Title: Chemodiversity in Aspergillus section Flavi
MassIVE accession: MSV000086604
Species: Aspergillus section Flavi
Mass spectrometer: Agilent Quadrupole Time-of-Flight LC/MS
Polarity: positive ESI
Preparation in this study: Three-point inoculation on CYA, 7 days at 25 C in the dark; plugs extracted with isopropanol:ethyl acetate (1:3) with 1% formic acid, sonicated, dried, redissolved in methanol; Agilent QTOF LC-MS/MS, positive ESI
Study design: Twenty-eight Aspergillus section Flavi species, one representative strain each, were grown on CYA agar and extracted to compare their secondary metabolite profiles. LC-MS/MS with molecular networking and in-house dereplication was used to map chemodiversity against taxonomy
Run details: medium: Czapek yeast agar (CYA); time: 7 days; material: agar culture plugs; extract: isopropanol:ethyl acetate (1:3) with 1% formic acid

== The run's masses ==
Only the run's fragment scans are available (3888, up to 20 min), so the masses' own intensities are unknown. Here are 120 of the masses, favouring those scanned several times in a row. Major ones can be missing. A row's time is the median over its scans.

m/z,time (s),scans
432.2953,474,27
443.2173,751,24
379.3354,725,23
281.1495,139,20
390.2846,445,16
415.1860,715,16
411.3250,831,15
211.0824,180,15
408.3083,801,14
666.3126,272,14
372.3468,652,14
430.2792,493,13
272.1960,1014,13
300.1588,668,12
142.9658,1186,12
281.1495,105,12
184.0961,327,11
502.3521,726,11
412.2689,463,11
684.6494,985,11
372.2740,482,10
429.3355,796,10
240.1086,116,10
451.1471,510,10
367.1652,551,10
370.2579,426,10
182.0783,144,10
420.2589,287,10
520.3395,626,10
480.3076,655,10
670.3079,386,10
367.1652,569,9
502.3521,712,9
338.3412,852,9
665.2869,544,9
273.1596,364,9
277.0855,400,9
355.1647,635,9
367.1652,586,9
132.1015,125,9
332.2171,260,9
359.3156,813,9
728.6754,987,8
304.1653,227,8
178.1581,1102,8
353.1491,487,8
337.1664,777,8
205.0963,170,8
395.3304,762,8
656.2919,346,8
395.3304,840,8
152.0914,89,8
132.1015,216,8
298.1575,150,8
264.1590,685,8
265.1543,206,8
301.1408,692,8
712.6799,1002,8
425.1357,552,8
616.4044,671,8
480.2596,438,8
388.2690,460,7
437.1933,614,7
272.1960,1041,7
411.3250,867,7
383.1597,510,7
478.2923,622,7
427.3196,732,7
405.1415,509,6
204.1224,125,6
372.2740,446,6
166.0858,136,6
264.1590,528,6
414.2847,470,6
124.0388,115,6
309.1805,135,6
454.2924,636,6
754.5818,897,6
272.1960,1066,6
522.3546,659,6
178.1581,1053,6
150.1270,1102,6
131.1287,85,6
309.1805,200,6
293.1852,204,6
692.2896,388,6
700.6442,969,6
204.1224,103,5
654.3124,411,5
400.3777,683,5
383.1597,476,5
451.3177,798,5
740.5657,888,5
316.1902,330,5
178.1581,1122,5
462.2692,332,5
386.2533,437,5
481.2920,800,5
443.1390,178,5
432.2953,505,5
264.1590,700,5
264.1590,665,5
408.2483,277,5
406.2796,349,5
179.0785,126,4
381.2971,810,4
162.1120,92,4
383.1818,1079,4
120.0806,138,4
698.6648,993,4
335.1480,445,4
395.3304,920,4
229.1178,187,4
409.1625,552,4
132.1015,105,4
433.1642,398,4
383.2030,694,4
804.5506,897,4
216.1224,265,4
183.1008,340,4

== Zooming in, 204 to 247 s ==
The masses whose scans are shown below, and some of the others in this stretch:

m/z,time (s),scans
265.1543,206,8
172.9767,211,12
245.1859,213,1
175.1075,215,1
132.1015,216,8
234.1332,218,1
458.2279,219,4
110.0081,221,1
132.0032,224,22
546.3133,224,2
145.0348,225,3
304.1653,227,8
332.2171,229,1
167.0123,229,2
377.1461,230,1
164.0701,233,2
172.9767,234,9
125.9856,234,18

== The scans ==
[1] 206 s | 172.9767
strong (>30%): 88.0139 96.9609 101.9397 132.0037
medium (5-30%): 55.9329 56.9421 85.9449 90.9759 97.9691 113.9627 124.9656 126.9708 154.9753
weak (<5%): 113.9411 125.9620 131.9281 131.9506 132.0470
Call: Likely inorganic or metal-containing ion. Estimated probability 0.80.

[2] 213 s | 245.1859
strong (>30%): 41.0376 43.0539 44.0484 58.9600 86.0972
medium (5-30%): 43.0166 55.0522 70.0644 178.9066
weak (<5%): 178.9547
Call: C12H25N2O3+; most likely C12H24N2O3 as [M+H]+. No structure assigned. Estimated probability 0.85. Likely class: Carboxylic acids and derivatives. This scan alone may not settle the call.
Peak assignments: 70.0644: C4H8N+; 44.0484: C2H6N+; 43.0539: C3H7+; 41.0376: C3H5+
Chance of each structure for C12H24N2O3 [M+H]+: Leucylleucine, CC(C)CC(N)C(=O)NC(CC(C)C)C(=O)O (0.27); H-Leu-Ile-OH, CCC(C)C(NC(=O)C(N)CC(C)C)C(=O)O (0.04); H-Ile-Leu-OH, CCC(C)C(N)C(=O)NC(CC(C)C)C(=O)O (0.03); other (0.66)

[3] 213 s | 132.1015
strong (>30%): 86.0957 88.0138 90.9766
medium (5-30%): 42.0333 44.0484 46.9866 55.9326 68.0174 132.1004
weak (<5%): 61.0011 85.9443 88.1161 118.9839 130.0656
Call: Ion formula C6H14NO2+; adduct and structure open. This scan alone may not settle the call. Much of the strong signal is not assigned to this ion.

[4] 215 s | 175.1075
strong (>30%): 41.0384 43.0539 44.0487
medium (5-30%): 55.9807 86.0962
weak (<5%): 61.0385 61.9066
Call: C7H15N2O3+; most likely C7H14N2O3 as [M+H]+. No structure assigned. Estimated probability 0.98.
Peak assignments: 86.0962: C5H12N+ loss of C2H3NO3; 44.0487: C2H6N+; 43.0539: C3H7+; 41.0384: C3H5+
Chance of each structure for C7H14N2O3 [M+H]+: CC(C)CC(NC(N)=O)C(=O)O (0.12); carbamoyl (2S)-2-amino-4-methylpentanoate, CC(C)CC(N)C(=O)OC(N)=O (0.06); other (0.82)

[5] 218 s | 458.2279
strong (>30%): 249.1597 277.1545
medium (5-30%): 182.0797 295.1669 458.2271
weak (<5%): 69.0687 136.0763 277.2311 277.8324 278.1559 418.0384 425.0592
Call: Tentatively Tyr-Leu-Tyr, CC(C)CC(NC(=O)C(N)Cc1ccc(O)cc1)C(=O)NC(Cc1ccc(O)cc1)C(=O)O or a related isomer (C24H31N3O6, [M+H]+). Estimated probability 0.52.
Peak assignments: 458.2271: C24H32N3O6+ precursor; 277.1545: C15H21N2O3+; 249.1597: C14H21N2O2+; 182.0797: C9H12NO3+
Chance of each structure for C24H31N3O6 [M+H]+: Tyr-Leu-Tyr, CC(C)CC(NC(=O)C(N)Cc1ccc(O)cc1)C(=O)NC(Cc1ccc(O)cc1)C(=O)O (0.18); Tyr-Ile-Tyr, CCC(C)C(NC(=O)C(N)Cc1ccc(O)cc1)C(=O)NC(Cc1ccc(O)cc1)C(=O)O (0.07); Leu-Tyr-Tyr, CC(C)CC(N)C(=O)NC(Cc1ccc(O)cc1)C(=O)NC(Cc1ccc(O)cc1)C(=O)O (0.07); Ile-Tyr-Tyr, CCC(C)C(N)C(=O)NC(Cc1ccc(O)cc1)C(=O)NC(Cc1ccc(O)cc1)C(=O)O (0.04); other (0.64)

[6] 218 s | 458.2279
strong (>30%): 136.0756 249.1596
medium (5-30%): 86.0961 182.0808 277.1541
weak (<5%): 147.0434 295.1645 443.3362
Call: C24H32N3O6+; most likely C24H31N3O6 as [M+H]+. No structure assigned. Estimated probability 0.97. Likely class: Polypeptides.
Peak assignments: 277.1541: C15H21N2O3+; 249.1596: C14H21N2O2+; 182.0808: C9H12NO3+; 147.0434: C9H7O2+; 136.0756: C8H10NO+; 86.0961: C5H12N+
Chance of each structure for C24H31N3O6 [M+H]+: Tyr-Leu-Tyr, CC(C)CC(NC(=O)C(N)Cc1ccc(O)cc1)C(=O)NC(Cc1ccc(O)cc1)C(=O)O (0.45); other (0.55)

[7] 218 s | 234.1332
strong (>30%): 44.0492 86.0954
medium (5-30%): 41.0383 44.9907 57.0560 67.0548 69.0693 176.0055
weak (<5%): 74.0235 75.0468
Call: C10H20NO5+; most likely C10H19NO5 as [M+H]+. No structure assigned. Estimated probability 0.95. Likely class: Carboxylic acids and derivatives.
Peak assignments: 86.0954: C5H12N+; 69.0693: C5H9+; 67.0548: C5H7+; 44.0492: C2H6N+; 41.0383: C3H5+

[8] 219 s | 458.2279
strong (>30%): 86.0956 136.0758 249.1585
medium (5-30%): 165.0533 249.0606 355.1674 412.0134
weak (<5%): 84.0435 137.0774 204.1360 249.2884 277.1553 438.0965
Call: C24H32N3O6+; most likely C24H31N3O6 as [M+H]+. No structure assigned. Estimated probability 0.96. Likely class: Polypeptides.
Peak assignments: 249.1585: C14H21N2O2+; 165.0533: C9H9O3+; 136.0758: C8H10NO+; 86.0956: C5H12N+
Chance of each structure for C24H31N3O6 [M+H]+: Tyr-Leu-Tyr, CC(C)CC(NC(=O)C(N)Cc1ccc(O)cc1)C(=O)NC(Cc1ccc(O)cc1)C(=O)O (0.45); other (0.55)

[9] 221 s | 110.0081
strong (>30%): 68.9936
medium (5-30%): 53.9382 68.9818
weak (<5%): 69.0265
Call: Likely inorganic or metal-containing ion. This scan alone may not settle the call. Estimated probability 0.78.

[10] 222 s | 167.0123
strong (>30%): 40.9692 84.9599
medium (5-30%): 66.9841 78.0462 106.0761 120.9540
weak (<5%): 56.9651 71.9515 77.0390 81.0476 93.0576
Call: Likely inorganic or metal-containing ion. Estimated probability 0.80.

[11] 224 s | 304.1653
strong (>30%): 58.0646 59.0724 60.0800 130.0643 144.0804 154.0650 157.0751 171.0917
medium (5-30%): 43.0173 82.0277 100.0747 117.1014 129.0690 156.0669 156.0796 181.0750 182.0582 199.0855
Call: Ion formula C16H22N3O3+; adduct and structure open. This scan alone may not settle the call. Estimated probability 0.96.
Peak assignments: 199.0855: C12H11N2O+; 171.0917: C11H11N2+; 157.0751: C10H9N2+; 156.0796: C11H10N+; 154.0650: C11H8N+; 144.0804: C10H10N+; 130.0643: C9H8N+; 129.0690: C10H9+; 117.1014: C5H13N2O+; 100.0747: C5H10NO+; 82.0277: C4H4NO+; 60.0800: C3H10N+; 58.0646: C3H8N+; 43.0173: C2H3O+
Chance of each structure for C16H22N3O3 [M]+: C[N+](C)(C)CC(=O)NC(Cc1c[nH]c2ccccc12)C(=O)O (in silico) (0.20); other (0.80)

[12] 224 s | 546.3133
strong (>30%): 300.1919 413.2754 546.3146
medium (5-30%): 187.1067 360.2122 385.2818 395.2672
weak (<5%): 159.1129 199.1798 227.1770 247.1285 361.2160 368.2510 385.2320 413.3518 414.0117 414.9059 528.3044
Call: C24H44N5O9+; most likely C24H43N5O9 as [M+H]+. No structure assigned. Estimated probability 0.97. Likely class: Carboxylic acids and derivatives.
Peak assignments: 546.3146: C24H44N5O9+ precursor; 413.2754: C20H37N4O5+; 360.2122: C16H30N3O6+; 300.1919: C14H26N3O4+; 247.1285: C10H19N2O5+; 199.1798: C11H23N2O+; 187.1067: C8H15N2O3+; 159.1129: C7H15N2O2+

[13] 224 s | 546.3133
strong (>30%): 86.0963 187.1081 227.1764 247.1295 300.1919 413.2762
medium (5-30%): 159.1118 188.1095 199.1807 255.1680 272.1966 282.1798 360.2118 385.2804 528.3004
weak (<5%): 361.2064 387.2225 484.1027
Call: C24H44N5O9+; most likely C24H43N5O9 as [M+H]+. No structure assigned. Estimated probability 0.99. Likely class: Carboxylic acids and derivatives.
Peak assignments: 528.3004: C24H42N5O8+ loss of H2O; 387.2225: C17H31N4O6+; 385.2804: C19H37N4O4+; 361.2064: C15H29N4O6+; 360.2118: C16H30N3O6+; 300.1919: C14H26N3O4+; 282.1798: C14H24N3O3+; 272.1966: C13H26N3O3+; 255.1680: C11H21N5O2+•; 199.1807: C11H23N2O+; 187.1081: C8H15N2O3+; 159.1118: C7H15N2O2+; 86.0963: C5H12N+

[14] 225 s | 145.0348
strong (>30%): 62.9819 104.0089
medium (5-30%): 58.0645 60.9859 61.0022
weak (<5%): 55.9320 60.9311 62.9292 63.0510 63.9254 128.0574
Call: Likely inorganic or metal-containing ion. This scan alone may not settle the call. Estimated probability 0.78.

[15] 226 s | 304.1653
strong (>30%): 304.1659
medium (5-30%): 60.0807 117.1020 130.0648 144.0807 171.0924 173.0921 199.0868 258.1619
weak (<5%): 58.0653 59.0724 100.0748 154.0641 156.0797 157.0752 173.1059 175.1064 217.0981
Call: Ion formula C16H22N3O3+; adduct and structure open. Estimated probability 0.99. Likely class: Carboxylic acids and derivatives.
Peak assignments: 304.1659: C16H22N3O3+ precursor; 199.0868: C12H11N2O+; 175.1064: C7H15N2O3+; 173.1059: C11H13N2+; 173.0921: C7H13N2O3+; 157.0752: C10H9N2+; 156.0797: C11H10N+; 154.0641: C11H8N+; 144.0807: C10H10N+; 130.0648: C9H8N+; 117.1020: C5H13N2O+; 100.0748: C5H10NO+; 60.0807: C3H10N+; 58.0653: C3H8N+
Chance of each structure for C16H22N3O3 [M]+: C[N+](C)(C)CC(=O)NC(Cc1c[nH]c2ccccc12)C(=O)O (in silico) (0.22); other (0.78)

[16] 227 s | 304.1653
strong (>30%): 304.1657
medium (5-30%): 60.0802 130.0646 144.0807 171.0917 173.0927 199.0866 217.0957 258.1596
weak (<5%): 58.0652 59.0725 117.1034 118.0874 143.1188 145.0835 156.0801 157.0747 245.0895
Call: Ion formula C16H22N3O3+; adduct and structure open. Estimated probability 0.99.
Peak assignments: 304.1657: C16H22N3O3+ precursor; 258.1596: C15H20N3O+ loss of CH2O2; 217.0957: C12H13N2O2+ loss of C4H9NO; 199.0866: C12H11N2O+; 171.0917: C11H11N2+; 157.0747: C10H9N2+; 156.0801: C11H10N+; 144.0807: C10H10N+; 130.0646: C9H8N+; 60.0802: C3H10N+; 58.0652: C3H8N+

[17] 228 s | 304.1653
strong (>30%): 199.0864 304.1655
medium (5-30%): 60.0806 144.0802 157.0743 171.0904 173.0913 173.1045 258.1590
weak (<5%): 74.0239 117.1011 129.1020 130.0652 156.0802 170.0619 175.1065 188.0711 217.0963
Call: Ion formula C16H22N3O3+; adduct and structure open. Estimated probability 0.99.
Peak assignments: 304.1655: C16H22N3O3+ precursor; 258.1590: C15H20N3O+ loss of CH2O2; 217.0963: C12H13N2O2+ loss of C4H9NO; 199.0864: C12H11N2O+; 175.1065: C7H15N2O3+; 173.0913: C7H13N2O3+; 171.0904: C11H11N2+; 156.0802: C11H10N+; 144.0802: C10H10N+; 130.0652: C9H8N+; 129.1020: C6H13N2O+; 117.1011: C5H13N2O+; 74.0239: C2H4NO2+; 60.0806: C3H10N+
Chance of each structure for C16H22N3O3 [M]+: C[N+](C)(C)CC(=O)NC(Cc1c[nH]c2ccccc12)C(=O)O (in silico) (0.22); other (0.78)

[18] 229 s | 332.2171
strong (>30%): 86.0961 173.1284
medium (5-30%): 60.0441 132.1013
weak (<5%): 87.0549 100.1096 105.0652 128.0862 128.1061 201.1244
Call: C15H30N3O5+; most likely C15H29N3O5 as [M+H]+. No structure assigned. Estimated probability 0.99. Likely class: Carboxylic acids and derivatives.
Peak assignments: 173.1284: C8H17N2O2+; 132.1013: C6H14NO2+; 87.0549: C3H7N2O+; 86.0961: C5H12N+; 60.0441: C2H6NO+
Chance of each structure for C15H29N3O5 [M+H]+: Ser-Ile-Ile, CCC(C)C(NC(=O)C(NC(=O)C(N)CO)C(C)CC)C(=O)O (0.16); Ser-Ile-Leu, CCC(C)C(NC(=O)C(N)CO)C(=O)NC(CC(C)C)C(=O)O (0.10); Ser-Leu-Leu, CC(C)CC(NC(=O)C(CC(C)C)NC(=O)C(N)CO)C(=O)O (0.04); Ser-Leu-Ile, CCC(C)C(NC(=O)C(CC(C)C)NC(=O)C(N)CO)C(=O)O (0.04); other (0.66)

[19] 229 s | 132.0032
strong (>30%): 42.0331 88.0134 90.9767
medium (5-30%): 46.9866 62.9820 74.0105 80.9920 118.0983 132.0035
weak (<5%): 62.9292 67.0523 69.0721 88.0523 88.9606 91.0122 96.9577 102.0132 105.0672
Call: Likely salt cluster ion: C3H4NO2Na2+. This scan alone may not settle the call. Estimated probability 0.95.

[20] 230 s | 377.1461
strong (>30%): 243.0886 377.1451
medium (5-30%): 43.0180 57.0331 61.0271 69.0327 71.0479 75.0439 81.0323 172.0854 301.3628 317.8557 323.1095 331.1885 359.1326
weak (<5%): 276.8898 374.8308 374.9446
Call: Level 3: C17H20N4O6 | [M+H]+ | Riboflavin or isomer | Cc1cc2nc3c(=O)[nH]c(=O)nc-3n(CC(O)C(O)C(O)CO)c2cc1C.
Peak assignments: 377.1451: C17H21N4O6+ precursor; 359.1326: C17H19N4O5+ loss of H2O; 243.0886: C14H13NO3+•; 75.0439: C3H7O2+; 69.0327: C4H5O+; 57.0331: C3H5O+

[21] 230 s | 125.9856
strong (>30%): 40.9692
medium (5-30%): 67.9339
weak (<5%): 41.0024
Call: Likely inorganic or metal-containing ion. This scan alone may not settle the call. Estimated probability 0.78.

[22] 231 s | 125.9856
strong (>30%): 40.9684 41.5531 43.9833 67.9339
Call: Likely inorganic or metal-containing ion. This scan alone may not settle the call. Estimated probability 0.78.

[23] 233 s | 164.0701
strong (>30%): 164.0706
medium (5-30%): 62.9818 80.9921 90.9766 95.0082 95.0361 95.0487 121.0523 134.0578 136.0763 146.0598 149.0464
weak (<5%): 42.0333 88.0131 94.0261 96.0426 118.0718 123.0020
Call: C9H10NO2+; most likely C9H9NO2 as [M+H]+. No structure assigned. Estimated probability 0.80.
Peak assignments: 164.0706: C9H10NO2+ precursor; 149.0464: C8H7NO2+•; 146.0598: C9H8NO+ loss of H2O; 136.0763: C8H10NO+ loss of CO; 121.0523: C7H7NO+•; 95.0487: C6H7O+ loss of C3H3NO; 95.0361: C5H5NO+•; 42.0333: C2H4N+
Chance of each structure: 4-(4-oxo-1H-pyridin-2-yl)but-3-enal, O=CCC=Cc1cc(=O)cc[nH]1 as [M+H]+ (0.07); 1,6,7,8-tetrahydroquinoline-2,5-dione, O=C1CCCc2[nH]c(=O)ccc21 as [M+H]+ (0.06); Adrenalone, CNCC(=O)c1ccc(O)c(O)c1 as [M+H-H2O]+ (0.04); other (0.83)

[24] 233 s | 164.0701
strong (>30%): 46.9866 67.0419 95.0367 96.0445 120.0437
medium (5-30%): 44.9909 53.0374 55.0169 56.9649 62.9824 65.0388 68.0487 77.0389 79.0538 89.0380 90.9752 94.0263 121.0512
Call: C9H10NO2+; most likely C9H9NO2 as [M+H]+. No structure assigned. Estimated probability 0.93.
Peak assignments: 121.0512: C7H7NO+•; 120.0437: C7H6NO+ loss of C2H4O; 96.0445: C5H6NO+ loss of C4H4O; 95.0367: C5H5NO+•; 89.0380: C7H5+ loss of C2H5NO2; 79.0538: C6H7+ loss of C3H3NO2; 77.0389: C6H5+ loss of C3H5NO2; 68.0487: C4H6N+ loss of C5H4O2; 65.0388: C5H5+ loss of C4H5NO2; 55.0169: C3H3O+
Chance of each structure for C9H9NO2 [M+H]+: Gentianidine, Cc1cc2c(cn1)C(=O)OCC2 (0.25); N-methyldopaminechrome, CN1CCC2=CC(=O)C(=O)C=C21 (0.09); 3-prop-2-enoxypyridine-2-carbaldehyde, C=CCOc1cccnc1C=O (0.09); other (0.57)

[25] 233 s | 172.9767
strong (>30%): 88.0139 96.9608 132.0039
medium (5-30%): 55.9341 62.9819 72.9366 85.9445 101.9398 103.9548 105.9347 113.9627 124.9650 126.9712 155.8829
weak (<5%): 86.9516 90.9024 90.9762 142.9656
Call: Likely inorganic or metal-containing ion. Estimated probability 0.80.

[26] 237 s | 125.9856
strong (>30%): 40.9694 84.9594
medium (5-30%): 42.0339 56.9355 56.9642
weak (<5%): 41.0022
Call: Likely inorganic or metal-containing ion. Estimated probability 0.80.

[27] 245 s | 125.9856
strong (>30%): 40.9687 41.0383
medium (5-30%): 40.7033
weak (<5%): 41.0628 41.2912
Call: Likely inorganic or metal-containing ion. This scan alone may not settle the call. Estimated probability 0.78.

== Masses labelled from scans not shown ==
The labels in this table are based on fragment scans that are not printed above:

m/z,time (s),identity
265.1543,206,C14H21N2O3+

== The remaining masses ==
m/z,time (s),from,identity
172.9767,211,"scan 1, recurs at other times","probably an inorganic or metal-containing ion (perhaps background, or a peak's tail)"
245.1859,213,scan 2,probably C12H24N2O3 [M+H]+
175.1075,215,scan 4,probably C7H14N2O3 [M+H]+
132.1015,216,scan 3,probably C6H14NO2+ (the spectrum may be mixed)
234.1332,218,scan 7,probably C10H19NO5 [M+H]+
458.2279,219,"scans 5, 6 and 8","tentatively Tyr-Leu-Tyr or an isomer, C24H31N3O6 [M+H]+"
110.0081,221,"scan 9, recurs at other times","probably an inorganic or metal-containing ion (perhaps background, or a peak's tail)"
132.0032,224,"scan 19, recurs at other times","probably a salt cluster ion (perhaps background, or a peak's tail)"
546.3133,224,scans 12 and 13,probably C24H43N5O9 [M+H]+
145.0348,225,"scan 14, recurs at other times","probably an inorganic or metal-containing ion (perhaps background, or a peak's tail)"
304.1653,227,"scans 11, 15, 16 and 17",probably C16H22N3O3+
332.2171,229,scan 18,probably C15H29N3O5 [M+H]+
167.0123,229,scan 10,probably an inorganic or metal-containing ion
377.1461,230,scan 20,"tentatively Riboflavin or an isomer, C17H20N4O6 [M+H]+"
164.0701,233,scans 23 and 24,probably C9H9NO2 [M+H]+
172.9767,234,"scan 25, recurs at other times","probably an inorganic or metal-containing ion (perhaps background, or a peak's tail)"
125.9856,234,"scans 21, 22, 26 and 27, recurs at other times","probably an inorganic or metal-containing ion (perhaps background, or a peak's tail)"